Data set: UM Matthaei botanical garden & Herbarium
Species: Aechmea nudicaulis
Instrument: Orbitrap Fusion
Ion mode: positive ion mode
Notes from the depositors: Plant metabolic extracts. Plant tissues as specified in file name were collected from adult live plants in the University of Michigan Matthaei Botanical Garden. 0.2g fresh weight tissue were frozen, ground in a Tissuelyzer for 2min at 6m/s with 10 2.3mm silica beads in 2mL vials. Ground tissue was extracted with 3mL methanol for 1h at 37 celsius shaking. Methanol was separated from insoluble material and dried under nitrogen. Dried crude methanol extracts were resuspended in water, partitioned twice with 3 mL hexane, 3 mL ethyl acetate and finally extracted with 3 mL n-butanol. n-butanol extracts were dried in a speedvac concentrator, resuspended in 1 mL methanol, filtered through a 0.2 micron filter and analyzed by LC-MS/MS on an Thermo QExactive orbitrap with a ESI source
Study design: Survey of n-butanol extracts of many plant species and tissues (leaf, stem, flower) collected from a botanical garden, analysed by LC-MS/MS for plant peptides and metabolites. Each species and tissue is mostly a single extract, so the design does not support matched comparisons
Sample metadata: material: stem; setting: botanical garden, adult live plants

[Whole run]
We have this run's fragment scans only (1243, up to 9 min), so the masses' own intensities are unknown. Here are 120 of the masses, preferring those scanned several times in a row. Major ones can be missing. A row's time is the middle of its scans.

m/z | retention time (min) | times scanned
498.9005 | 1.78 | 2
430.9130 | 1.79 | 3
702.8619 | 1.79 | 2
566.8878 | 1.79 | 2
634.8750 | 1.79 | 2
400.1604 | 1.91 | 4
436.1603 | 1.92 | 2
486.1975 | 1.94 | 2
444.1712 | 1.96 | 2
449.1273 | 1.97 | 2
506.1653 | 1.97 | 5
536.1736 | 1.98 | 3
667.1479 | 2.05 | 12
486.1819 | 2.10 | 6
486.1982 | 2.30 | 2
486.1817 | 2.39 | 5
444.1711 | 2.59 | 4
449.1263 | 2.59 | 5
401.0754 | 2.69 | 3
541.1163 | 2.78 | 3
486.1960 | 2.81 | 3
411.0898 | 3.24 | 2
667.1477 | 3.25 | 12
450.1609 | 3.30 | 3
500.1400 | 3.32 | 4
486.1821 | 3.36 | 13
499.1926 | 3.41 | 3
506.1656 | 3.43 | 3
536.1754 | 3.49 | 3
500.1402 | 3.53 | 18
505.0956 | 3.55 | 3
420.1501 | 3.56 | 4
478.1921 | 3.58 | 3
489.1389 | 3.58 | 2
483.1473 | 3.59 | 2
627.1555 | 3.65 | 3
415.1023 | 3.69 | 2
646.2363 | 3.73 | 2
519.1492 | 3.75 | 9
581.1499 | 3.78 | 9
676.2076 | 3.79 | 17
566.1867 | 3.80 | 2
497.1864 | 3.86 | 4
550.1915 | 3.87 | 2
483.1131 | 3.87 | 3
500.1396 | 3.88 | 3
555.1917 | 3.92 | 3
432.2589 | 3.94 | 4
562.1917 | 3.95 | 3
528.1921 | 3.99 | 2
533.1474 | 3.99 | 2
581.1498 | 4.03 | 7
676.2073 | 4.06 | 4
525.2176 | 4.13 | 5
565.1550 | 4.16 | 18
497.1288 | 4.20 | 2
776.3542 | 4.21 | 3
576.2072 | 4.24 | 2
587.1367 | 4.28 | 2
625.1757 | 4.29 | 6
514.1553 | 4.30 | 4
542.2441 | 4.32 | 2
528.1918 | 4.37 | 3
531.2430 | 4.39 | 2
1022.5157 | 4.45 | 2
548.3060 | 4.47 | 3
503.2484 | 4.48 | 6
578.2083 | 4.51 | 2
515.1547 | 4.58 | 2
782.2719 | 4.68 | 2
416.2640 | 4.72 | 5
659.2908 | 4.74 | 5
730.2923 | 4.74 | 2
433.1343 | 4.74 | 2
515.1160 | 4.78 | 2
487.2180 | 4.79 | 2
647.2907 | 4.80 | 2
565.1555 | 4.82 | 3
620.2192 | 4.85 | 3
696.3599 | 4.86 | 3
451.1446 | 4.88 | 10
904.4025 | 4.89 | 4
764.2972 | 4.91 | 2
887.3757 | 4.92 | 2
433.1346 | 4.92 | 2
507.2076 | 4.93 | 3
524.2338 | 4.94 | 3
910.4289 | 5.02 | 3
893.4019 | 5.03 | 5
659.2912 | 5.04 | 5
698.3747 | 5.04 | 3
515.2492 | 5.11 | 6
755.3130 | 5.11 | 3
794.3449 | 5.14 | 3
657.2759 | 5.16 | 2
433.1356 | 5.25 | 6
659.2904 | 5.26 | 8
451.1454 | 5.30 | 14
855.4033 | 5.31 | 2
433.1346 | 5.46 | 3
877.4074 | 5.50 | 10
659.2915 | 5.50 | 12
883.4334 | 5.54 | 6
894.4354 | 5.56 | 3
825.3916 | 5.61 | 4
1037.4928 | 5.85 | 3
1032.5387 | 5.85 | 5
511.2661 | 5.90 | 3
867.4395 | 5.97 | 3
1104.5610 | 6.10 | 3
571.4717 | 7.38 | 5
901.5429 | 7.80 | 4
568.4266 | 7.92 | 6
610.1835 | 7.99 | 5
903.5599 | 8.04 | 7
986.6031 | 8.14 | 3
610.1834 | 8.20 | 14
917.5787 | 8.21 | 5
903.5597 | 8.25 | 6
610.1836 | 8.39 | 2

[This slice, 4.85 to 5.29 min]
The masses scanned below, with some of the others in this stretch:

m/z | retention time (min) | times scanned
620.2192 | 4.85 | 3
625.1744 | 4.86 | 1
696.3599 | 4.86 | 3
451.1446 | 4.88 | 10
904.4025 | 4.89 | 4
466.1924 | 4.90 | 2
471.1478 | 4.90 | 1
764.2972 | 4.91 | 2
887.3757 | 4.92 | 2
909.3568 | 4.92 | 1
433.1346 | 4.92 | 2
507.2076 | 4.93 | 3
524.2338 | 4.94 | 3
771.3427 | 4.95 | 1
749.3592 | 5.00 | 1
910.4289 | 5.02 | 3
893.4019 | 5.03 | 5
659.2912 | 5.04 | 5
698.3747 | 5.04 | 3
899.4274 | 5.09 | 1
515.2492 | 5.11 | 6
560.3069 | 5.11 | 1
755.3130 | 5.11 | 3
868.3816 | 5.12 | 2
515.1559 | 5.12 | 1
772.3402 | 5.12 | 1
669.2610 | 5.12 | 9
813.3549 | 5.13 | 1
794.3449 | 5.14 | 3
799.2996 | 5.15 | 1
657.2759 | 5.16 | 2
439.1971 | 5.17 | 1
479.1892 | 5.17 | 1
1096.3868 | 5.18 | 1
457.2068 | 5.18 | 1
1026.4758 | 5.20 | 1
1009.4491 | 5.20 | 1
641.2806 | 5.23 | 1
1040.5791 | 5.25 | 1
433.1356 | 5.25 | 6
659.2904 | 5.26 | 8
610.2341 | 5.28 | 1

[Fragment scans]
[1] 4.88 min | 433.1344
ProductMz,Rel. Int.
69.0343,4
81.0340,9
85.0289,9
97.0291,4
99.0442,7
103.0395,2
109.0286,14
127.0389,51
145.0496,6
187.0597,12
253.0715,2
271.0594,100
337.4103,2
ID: [M+H]+ of C18H24O12; probably Licoagroside B, Cc1occc(=O)c1OC1OC(COC(=O)CC(C)(O)CC(=O)O)C(O)C(O)C1O or a near isomer.
Chance of each structure for C18H24O12 [M+H]+:
0.40 Licoagroside B, Cc1occc(=O)c1OC1OC(COC(=O)CC(C)(O)CC(=O)O)C(O)C(O)C1O
0.60 not listed

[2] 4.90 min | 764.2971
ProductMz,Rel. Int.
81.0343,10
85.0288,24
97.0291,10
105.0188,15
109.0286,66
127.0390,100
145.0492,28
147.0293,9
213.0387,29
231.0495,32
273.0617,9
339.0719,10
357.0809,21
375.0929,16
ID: Ion C33H50NO19+, likely [M+NH4]+ of C33H46O19; structure open.

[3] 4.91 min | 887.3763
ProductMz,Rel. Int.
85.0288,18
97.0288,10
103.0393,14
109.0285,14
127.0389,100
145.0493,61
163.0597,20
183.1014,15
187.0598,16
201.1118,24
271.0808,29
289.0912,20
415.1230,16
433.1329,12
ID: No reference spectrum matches. Formula: undetermined. Fragments with one fitting formula: 109.0285 C6H5O2+, 103.0393 C4H7O3+, 97.0288 C5H5O2+, 85.0288 C4H5O2+.

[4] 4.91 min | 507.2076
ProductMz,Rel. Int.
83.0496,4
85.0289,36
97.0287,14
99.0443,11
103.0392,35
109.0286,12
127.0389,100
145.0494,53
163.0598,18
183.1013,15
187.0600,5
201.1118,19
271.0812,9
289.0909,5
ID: Ion C22H35O13+, likely [M+H]+ of C22H34O13; structure open. Likely class: Saccharolipids.

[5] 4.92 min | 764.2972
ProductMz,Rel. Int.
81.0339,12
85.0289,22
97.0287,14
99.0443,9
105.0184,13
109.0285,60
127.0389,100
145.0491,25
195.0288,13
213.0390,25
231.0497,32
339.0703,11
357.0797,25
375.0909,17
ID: Ion C33H50NO19+, likely [M+NH4]+ of C33H46O19; structure open.

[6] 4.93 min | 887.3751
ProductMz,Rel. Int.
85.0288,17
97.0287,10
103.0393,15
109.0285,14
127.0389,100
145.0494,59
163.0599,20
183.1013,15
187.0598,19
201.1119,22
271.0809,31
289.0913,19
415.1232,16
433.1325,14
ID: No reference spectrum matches. Formula: undetermined. Fragments with one fitting formula: 109.0285 C6H5O2+, 103.0393 C4H7O3+, 97.0287 C5H5O2+, 85.0288 C4H5O2+.

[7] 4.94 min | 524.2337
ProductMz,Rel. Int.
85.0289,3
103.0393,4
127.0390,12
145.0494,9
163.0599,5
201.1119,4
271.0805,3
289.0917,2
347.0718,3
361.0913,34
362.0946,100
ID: Comes out with scan 4, and the two masses fit one molecule, C22H34O13, as [M+H]+ there and [M+NH4]+ here. That would make the ion C22H38NO13+.

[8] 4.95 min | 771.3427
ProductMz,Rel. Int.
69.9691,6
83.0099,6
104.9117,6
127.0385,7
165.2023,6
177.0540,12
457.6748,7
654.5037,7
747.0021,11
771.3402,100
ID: Tentative composition C37H55O17+. This ion alone may not settle the call.

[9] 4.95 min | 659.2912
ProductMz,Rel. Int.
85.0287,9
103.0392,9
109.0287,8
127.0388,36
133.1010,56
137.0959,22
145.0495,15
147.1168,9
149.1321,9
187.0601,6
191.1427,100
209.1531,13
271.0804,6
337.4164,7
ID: Ion C31H47O15+, likely [M+H]+ of C31H46O15; structure open.

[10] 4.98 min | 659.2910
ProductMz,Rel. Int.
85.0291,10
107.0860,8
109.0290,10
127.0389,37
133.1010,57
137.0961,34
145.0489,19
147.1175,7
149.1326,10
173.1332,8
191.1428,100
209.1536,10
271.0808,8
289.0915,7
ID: Ion C31H47O15+, likely [M+H]+ of C31H46O15; structure open.

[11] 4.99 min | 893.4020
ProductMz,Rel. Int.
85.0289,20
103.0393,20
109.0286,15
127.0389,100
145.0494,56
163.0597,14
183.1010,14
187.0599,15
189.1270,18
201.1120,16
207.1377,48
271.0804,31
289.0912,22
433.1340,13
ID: Tentative composition C41H65O21+.

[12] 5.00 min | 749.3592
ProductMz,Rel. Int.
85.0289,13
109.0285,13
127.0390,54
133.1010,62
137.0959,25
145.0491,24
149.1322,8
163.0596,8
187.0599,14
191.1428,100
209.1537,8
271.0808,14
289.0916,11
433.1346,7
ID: Tentative composition C35H57O17+.

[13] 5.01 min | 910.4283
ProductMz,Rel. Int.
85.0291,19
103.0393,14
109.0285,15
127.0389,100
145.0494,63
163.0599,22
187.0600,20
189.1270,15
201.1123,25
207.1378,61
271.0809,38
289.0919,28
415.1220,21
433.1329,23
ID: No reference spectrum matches. Formula: undetermined. Fragments with one fitting formula: 109.0285 C6H5O2+, 103.0393 C4H7O3+, 85.0291 C4H5O2+.

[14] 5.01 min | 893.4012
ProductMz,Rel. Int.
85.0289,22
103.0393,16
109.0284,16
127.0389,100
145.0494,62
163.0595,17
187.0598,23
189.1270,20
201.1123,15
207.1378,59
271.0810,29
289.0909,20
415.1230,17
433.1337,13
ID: Tentative composition C41H65O21+.

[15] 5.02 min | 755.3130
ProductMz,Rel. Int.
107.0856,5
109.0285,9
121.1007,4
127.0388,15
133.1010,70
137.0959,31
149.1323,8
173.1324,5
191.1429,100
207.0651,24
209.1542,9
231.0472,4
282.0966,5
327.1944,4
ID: Tentative composition C36H51O17+. This ion alone may not settle the call.

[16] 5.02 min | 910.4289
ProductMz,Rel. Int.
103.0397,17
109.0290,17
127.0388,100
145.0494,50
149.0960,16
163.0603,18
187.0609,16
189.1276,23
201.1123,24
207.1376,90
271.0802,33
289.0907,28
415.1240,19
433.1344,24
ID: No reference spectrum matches. Formula: undetermined. Fragments with one fitting formula: 149.0960 C10H13O+, 109.0290 C6H5O2+, 103.0397 C4H7O3+.

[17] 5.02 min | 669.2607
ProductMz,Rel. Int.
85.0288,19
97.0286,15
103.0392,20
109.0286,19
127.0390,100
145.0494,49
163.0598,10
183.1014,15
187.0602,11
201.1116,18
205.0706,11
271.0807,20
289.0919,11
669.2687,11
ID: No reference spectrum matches. Formula candidates: C28H45O18+ 0.88. Top candidate: [M+H]+ of C28H44O18. Fragments with one fitting formula: 109.0286 C6H5O2+, 103.0392 C4H7O3+, 97.0286 C5H5O2+, 85.0288 C4H5O2+.

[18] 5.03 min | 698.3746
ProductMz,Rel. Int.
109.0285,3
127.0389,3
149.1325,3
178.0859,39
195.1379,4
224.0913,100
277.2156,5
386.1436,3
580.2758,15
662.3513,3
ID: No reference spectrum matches. Formula candidates: C35H56NO13+ 0.84.

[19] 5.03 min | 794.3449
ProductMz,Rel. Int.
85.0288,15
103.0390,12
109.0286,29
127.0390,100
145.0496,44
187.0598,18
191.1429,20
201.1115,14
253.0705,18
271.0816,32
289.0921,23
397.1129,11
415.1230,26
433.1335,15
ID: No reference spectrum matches. Formula: undetermined. Fragments with one fitting formula: 109.0286 C6H5O2+, 103.0390 C4H7O3+, 85.0288 C4H5O2+.

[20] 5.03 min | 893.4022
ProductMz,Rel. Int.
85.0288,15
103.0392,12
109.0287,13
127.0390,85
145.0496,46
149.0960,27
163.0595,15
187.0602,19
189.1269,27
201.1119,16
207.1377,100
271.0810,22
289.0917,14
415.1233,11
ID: Tentative composition C41H65O21+.

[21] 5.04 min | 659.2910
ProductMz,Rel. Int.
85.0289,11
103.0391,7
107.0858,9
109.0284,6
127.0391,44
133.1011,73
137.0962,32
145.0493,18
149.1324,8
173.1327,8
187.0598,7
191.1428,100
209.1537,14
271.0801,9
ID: Ion C31H47O15+, likely [M+H]+ of C31H46O15; structure open.

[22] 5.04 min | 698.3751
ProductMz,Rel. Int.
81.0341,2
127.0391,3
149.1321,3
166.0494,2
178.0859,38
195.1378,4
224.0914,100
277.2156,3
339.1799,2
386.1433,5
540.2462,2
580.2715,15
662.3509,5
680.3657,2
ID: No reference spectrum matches. Formula candidates: C32H60NO13S+ 0.29.

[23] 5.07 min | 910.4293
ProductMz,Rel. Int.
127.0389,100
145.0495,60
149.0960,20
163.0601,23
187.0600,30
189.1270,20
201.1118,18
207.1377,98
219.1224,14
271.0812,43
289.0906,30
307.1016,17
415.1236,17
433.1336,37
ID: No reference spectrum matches. Formula: undetermined. Fragments with one fitting formula: 149.0960 C10H13O+.

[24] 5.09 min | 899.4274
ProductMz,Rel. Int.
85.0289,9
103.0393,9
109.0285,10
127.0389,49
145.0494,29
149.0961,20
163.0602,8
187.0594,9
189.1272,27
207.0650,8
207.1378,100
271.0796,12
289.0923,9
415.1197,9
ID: Tentative composition C44H67O19+.

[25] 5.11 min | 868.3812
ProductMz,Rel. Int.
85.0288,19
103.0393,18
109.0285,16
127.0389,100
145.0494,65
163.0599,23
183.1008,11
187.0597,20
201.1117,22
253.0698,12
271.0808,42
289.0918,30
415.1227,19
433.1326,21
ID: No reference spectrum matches. Formula: undetermined. Fragments with one fitting formula: 109.0285 C6H5O2+, 103.0393 C4H7O3+, 85.0288 C4H5O2+.

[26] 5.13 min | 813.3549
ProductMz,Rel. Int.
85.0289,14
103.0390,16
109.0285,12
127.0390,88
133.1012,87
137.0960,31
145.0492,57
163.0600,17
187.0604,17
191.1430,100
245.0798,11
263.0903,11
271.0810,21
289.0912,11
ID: Tentative composition C39H57O18+. This ion alone may not settle the call.

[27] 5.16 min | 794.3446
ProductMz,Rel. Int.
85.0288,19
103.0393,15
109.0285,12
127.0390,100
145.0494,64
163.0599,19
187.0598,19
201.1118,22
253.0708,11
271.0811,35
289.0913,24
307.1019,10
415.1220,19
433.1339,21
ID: Tentative composition C35H56NO19+. This ion alone may not settle the call.

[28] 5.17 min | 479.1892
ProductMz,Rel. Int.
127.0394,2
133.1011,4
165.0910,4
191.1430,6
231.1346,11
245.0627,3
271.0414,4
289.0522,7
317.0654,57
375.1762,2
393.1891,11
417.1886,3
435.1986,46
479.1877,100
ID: Ion C22H32NaO10+, likely [M+Na]+ of C22H32O10; structure open.
Chance of each structure for C22H32O10 [M+Na]+:
0.16 CC1=CC(=O)CC(C)(C)C1C=CC(C)OC1OC(COC(=O)CC(=O)O)C(O)C(O)C1O (in silico)
0.84 not listed

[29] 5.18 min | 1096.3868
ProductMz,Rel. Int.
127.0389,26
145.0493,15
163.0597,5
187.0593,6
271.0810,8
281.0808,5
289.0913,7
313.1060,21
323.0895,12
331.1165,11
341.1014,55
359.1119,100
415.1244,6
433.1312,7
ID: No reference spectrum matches. Formula: undetermined.

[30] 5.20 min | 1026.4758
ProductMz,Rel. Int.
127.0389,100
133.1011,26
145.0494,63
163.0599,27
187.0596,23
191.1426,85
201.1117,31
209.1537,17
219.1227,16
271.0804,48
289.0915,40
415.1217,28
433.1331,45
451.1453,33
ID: Tentative composition C46H76NO24+.

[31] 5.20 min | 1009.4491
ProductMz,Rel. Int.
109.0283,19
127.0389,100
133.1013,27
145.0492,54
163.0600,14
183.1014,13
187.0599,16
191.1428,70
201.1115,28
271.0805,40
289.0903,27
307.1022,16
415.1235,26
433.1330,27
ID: Tentative composition C46H73O24+.

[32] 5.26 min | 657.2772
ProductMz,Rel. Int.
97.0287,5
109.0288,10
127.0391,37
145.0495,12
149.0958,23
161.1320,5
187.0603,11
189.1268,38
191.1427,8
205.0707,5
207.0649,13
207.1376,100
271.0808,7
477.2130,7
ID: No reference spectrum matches. Formula candidates: C31H45O15+ 0.32. Fragments with one fitting formula: 161.1320 C12H17+, 109.0288 C6H5O2+, 97.0287 C5H5O2+.

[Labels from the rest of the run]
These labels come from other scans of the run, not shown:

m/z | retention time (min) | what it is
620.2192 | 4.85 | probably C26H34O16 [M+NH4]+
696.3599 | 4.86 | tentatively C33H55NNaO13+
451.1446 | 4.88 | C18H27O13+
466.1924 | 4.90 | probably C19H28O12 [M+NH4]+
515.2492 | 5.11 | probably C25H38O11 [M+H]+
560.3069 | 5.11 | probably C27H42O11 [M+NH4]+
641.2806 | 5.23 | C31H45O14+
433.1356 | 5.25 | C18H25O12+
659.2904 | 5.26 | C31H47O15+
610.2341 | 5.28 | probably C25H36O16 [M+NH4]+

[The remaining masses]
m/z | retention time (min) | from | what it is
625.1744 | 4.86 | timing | probably [M+Na]+ of the molecule that gives 620.2192 (C26H34O16)
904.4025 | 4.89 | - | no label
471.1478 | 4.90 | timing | probably [M+Na]+ of the molecule that gives 466.1924 (C19H28O12)
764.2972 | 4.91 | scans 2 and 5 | probably C33H46O19 [M+NH4]+
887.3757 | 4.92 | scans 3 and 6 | no label
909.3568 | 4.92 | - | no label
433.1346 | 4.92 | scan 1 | likely Licoagroside B or an isomer, C18H24O12 [M+H]+
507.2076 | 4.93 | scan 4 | probably C22H34O13 [M+H]+
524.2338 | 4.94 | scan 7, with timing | probably [M+NH4]+ of the molecule that gives 507.2076 (C22H34O13)
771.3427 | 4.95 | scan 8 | tentatively C37H55O17+
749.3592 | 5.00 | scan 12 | tentatively C35H57O17+
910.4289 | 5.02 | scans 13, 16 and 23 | no label
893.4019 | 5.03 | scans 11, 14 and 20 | tentatively C41H65O21+
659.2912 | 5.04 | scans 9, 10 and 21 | probably C31H46O15 [M+H]+
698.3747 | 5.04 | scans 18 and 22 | no label
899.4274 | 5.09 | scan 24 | tentatively C44H67O19+
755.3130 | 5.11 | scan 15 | tentatively C36H51O17+
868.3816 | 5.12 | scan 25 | no label
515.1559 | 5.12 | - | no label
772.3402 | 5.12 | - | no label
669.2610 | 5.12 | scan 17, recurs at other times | no label (perhaps background, or a peak's tail)
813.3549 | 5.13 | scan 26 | tentatively C39H57O18+
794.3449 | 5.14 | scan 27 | tentatively C35H56NO19+
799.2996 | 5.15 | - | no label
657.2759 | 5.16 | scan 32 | no label
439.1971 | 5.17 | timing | probably [M+H-H2O]+ of the molecule that gives 479.1892 (C22H32O10)
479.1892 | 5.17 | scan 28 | probably C22H32O10 [M+Na]+
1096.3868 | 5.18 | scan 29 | no label
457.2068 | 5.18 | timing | probably [M+H]+ of the molecule that gives 479.1892 (C22H32O10)
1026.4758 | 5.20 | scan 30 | tentatively C46H76NO24+
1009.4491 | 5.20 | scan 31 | tentatively C46H73O24+
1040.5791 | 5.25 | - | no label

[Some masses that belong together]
- At 4.85 min, 2 masses probably come from one molecule, C26H34O16: 620.2192 [M+NH4]+ and 625.1744 [M+Na]+.
- At 4.90 min, 2 masses probably come from one molecule, C19H28O12: 466.1924 [M+NH4]+ and 471.1478 [M+Na]+.
- At 4.93 min, 2 masses probably come from one molecule, C22H34O13: 507.2076 [M+H]+ and 524.2338 [M+NH4]+.
- At 5.17 min, 3 masses probably come from one molecule, C22H32O10: 479.1892 [M+Na]+, 457.2068 [M+H]+ and 439.1971 [M+H-H2O]+.